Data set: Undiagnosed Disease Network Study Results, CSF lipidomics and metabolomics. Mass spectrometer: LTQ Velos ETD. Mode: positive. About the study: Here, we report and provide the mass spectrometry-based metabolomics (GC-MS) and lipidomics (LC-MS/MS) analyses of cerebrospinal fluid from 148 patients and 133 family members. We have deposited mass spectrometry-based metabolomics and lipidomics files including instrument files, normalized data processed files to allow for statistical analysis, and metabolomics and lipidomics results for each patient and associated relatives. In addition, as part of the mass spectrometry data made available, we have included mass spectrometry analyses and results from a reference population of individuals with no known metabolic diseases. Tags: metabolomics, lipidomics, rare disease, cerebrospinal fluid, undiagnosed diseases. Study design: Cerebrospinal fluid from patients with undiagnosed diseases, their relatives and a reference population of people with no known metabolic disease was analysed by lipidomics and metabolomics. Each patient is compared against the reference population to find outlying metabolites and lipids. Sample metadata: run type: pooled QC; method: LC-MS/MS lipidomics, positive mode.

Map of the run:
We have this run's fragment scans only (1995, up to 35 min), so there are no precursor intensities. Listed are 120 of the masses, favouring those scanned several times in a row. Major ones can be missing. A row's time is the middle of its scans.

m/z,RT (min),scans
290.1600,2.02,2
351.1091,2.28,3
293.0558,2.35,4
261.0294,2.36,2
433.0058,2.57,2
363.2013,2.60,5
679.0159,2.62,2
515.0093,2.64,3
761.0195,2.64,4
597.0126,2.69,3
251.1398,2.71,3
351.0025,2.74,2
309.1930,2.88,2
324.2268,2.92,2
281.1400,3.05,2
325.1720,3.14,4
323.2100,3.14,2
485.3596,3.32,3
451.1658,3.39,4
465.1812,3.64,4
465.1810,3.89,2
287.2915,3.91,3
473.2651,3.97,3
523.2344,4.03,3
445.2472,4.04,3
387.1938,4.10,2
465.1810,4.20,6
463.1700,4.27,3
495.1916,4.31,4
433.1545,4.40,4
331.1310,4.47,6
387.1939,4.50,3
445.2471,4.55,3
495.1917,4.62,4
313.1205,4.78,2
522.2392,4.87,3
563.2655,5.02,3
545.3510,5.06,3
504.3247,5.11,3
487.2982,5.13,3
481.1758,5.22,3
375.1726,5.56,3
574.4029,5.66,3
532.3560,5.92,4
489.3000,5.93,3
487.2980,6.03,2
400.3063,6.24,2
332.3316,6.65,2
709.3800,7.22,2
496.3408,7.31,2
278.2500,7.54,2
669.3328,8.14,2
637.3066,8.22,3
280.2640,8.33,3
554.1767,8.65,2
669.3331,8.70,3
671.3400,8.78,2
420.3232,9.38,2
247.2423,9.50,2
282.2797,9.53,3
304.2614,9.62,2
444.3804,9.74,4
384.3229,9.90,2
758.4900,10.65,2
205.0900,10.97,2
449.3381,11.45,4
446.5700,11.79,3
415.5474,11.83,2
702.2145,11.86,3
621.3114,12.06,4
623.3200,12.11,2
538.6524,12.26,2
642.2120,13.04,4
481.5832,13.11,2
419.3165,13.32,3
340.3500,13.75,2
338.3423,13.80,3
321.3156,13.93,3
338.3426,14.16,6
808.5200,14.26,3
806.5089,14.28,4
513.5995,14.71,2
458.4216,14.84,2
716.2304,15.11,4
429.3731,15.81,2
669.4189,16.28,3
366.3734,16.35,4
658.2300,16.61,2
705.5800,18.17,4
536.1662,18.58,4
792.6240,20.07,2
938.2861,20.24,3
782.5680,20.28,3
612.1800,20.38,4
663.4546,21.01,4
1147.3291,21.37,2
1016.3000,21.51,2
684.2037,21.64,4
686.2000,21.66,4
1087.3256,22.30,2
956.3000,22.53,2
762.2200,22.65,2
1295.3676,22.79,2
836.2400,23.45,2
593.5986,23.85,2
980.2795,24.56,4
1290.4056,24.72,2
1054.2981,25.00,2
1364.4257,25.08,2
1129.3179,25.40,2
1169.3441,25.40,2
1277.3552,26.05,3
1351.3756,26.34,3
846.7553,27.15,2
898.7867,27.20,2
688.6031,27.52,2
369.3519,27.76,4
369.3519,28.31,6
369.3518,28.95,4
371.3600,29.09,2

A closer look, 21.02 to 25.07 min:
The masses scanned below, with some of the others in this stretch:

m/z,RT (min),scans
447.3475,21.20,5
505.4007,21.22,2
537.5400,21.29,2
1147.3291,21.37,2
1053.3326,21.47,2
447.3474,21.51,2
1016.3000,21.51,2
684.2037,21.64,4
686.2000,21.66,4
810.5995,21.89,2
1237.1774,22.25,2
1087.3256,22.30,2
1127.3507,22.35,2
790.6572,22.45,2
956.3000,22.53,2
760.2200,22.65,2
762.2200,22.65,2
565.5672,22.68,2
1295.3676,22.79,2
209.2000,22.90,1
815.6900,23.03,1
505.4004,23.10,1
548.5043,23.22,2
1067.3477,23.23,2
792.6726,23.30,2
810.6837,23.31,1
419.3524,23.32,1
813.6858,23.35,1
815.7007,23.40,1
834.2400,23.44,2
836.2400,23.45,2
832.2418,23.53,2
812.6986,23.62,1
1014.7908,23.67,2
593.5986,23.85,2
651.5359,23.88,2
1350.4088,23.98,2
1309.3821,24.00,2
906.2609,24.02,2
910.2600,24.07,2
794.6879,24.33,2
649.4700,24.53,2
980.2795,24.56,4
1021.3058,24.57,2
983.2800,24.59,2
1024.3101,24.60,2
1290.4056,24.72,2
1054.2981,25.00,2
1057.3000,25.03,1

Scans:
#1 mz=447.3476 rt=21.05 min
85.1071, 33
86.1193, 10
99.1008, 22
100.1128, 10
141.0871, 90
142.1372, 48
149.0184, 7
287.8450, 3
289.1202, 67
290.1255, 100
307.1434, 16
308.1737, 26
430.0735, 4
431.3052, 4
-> Best ion formula, uncertain: C28H47O4+. This scan alone may not settle the call. Much of the strong signal is not assigned to this ion.

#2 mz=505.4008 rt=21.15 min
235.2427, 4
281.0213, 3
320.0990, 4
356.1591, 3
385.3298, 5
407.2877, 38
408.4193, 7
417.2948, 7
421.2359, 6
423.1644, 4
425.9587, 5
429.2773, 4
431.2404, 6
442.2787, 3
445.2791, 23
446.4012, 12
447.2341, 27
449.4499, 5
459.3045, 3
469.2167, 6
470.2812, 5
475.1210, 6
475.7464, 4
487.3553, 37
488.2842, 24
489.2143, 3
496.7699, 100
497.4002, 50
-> Best ion formula, uncertain: C30H53N2O4+. This scan alone may not settle the call.

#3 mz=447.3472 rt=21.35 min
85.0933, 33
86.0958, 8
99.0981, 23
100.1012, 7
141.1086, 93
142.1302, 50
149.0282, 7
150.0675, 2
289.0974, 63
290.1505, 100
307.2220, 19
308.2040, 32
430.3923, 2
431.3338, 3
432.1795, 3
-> Best ion formula, uncertain: C28H47O4+. Much of the strong signal is not assigned to this ion.

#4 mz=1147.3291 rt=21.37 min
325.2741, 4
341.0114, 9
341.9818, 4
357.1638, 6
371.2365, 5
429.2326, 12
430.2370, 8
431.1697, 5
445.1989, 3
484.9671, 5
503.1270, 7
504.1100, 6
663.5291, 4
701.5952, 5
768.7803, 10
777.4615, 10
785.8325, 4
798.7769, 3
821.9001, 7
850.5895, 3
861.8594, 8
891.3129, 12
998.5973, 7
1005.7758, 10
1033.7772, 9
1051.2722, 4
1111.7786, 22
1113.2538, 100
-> Best ion formula, uncertain: C54H60NaO26+. Much of the strong signal is not assigned to this ion.

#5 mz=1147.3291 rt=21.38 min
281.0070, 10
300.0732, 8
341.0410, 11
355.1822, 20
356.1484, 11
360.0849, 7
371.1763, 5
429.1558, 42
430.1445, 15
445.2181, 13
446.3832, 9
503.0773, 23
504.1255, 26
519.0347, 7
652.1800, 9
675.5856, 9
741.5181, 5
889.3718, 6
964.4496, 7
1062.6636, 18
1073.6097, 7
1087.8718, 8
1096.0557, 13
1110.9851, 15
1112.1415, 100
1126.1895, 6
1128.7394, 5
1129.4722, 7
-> Best ion formula, uncertain: C54H60NaO26+.

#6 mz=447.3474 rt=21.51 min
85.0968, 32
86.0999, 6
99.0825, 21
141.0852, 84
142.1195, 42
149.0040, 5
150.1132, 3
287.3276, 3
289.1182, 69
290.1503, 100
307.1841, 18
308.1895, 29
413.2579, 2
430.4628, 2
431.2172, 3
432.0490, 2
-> Best ion formula, uncertain: C28H47O4+. Much of the strong signal is not assigned to this ion.

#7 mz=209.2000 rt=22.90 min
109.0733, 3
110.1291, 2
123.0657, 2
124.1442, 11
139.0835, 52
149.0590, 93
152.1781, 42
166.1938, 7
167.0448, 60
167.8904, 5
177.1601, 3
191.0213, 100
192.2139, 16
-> Likely siloxane background ion. This scan alone may not settle the call.

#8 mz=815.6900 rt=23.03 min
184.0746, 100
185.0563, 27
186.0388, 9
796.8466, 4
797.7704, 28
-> A weak lead: SM 42:2;O2, C47H93N2O6P, [M+H]+. The selected precursor is its M+2 isotope peak.

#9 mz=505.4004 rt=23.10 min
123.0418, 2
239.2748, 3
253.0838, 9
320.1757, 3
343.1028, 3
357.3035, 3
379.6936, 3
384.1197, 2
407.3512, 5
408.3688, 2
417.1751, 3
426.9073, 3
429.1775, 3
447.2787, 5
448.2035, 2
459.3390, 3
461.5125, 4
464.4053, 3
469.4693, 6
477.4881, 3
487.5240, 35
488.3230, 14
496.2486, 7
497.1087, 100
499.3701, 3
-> Best ion formula, uncertain: C30H53N2O4+. This scan alone may not settle the call. Much of the strong signal is not assigned to this ion.

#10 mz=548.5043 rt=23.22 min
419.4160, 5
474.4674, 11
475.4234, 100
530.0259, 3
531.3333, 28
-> The ion is C35H66NO3+. This scan alone may not settle the call. Much of the strong signal is not assigned to this ion.

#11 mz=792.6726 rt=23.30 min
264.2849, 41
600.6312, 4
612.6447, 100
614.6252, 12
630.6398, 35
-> Probably HexCer 42:2;O2, C48H91NO8, as [M+H-H2O]+. This scan alone may not settle the call.
Annotated peaks:
- 614.6252 = C42H80NO+
- 612.6447 = C43H82N+

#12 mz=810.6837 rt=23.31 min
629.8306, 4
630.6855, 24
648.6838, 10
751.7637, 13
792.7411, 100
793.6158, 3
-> The ion is C48H92NO8+. This scan alone may not settle the call. Much of the strong signal is not assigned to this ion.

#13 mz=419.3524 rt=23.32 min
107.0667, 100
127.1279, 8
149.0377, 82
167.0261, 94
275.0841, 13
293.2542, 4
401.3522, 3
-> Best ion formula, uncertain: C27H47O3+. This scan alone may not settle the call. Much of the strong signal is not assigned to this ion.

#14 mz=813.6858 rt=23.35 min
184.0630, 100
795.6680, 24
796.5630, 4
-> A weak lead: SM 42:2;O2, C47H93N2O6P, [M+H]+. This scan alone may not settle the call.
Annotated peaks:
- 184.0630 = C11H8N2O+•

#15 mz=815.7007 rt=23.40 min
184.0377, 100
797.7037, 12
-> Probably SM 42:1;O2, C47H96N2O6P, as [M]+.
Annotated peaks:
- 184.0377 = C4H11NO5P+

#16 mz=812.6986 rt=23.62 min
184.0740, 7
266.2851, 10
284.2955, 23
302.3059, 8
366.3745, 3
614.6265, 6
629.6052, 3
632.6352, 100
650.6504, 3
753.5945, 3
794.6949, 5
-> A weak lead: HexCer 42:1;O2, C48H93NO8, [M+H]+.
Annotated peaks:
- 632.6352 = C42H82NO2+
- 614.6265 = C42H80NO+
- 302.3059 = C18H40NO2+
- 284.2955 = C18H38NO+
- 266.2851 = C18H36N+

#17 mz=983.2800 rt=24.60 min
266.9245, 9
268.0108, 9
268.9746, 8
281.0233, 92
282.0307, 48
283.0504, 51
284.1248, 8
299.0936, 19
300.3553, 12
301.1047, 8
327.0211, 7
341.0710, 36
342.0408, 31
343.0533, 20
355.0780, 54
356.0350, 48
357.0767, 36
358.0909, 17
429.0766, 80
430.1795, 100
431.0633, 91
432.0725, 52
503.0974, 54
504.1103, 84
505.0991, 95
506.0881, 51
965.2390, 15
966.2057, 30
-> Likely siloxane background ion. This scan alone may not settle the call.

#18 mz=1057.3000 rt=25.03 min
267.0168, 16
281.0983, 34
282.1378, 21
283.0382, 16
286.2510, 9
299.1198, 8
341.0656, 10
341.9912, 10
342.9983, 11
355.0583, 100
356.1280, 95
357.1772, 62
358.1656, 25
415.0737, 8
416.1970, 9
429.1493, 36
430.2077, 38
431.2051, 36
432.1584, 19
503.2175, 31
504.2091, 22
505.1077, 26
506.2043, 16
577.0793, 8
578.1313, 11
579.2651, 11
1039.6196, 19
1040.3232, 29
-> Likely siloxane background ion. This scan alone may not settle the call.

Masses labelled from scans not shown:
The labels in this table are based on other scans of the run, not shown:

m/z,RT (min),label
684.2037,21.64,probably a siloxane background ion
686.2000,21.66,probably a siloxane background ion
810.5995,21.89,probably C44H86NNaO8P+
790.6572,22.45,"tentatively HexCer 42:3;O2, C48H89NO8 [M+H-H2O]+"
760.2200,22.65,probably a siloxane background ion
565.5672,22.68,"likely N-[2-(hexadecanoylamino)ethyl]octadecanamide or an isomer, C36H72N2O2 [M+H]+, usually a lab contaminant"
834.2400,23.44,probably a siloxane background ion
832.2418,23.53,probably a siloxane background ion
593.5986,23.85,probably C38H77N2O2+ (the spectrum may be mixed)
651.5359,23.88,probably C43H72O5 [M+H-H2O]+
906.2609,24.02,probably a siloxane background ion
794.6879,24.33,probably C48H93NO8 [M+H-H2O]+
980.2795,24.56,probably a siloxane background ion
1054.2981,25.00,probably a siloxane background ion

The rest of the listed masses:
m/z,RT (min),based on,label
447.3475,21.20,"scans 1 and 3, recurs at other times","tentatively C28H47O4+ (the spectrum may be mixed) (perhaps background, or a peak's tail)"
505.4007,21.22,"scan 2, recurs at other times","tentatively C30H53N2O4+ (perhaps background, or a peak's tail)"
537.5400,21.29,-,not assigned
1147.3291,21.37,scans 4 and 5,tentatively C54H60NaO26+ (the spectrum may be mixed)
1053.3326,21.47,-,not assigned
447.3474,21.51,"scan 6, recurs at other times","tentatively C28H47O4+ (the spectrum may be mixed) (perhaps background, or a peak's tail)"
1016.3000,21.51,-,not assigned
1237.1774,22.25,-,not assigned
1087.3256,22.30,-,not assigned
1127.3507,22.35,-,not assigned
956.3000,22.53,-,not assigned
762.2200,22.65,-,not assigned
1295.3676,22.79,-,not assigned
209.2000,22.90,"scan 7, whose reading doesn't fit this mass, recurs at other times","not assigned (perhaps background, or a peak's tail)"
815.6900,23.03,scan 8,perhaps an isotope peak of C47H94N2O6P+
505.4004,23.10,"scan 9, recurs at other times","tentatively C30H53N2O4+ (the spectrum may be mixed) (perhaps background, or a peak's tail)"
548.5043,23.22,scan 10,probably C35H66NO3+ (the spectrum may be mixed)
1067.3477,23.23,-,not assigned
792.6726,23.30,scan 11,"likely HexCer 42:2;O2, C48H91NO8 [M+H-H2O]+"
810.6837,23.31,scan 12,probably C48H92NO8+ (the spectrum may be mixed)
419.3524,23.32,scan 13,tentatively C27H47O3+ (the spectrum may be mixed)
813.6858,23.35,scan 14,"tentatively SM 42:2;O2, C47H93N2O6P [M+H]+"
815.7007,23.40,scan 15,"likely SM 42:1;O2, C47H96N2O6P [M]+"
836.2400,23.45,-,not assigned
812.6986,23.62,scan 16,"tentatively HexCer 42:1;O2, C48H93NO8 [M+H]+"
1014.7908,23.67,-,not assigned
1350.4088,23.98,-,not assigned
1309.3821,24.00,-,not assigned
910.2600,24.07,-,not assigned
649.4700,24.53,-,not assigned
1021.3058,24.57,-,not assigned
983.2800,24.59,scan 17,probably a siloxane background ion
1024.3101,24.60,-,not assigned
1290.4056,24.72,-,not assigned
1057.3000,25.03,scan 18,probably a siloxane background ion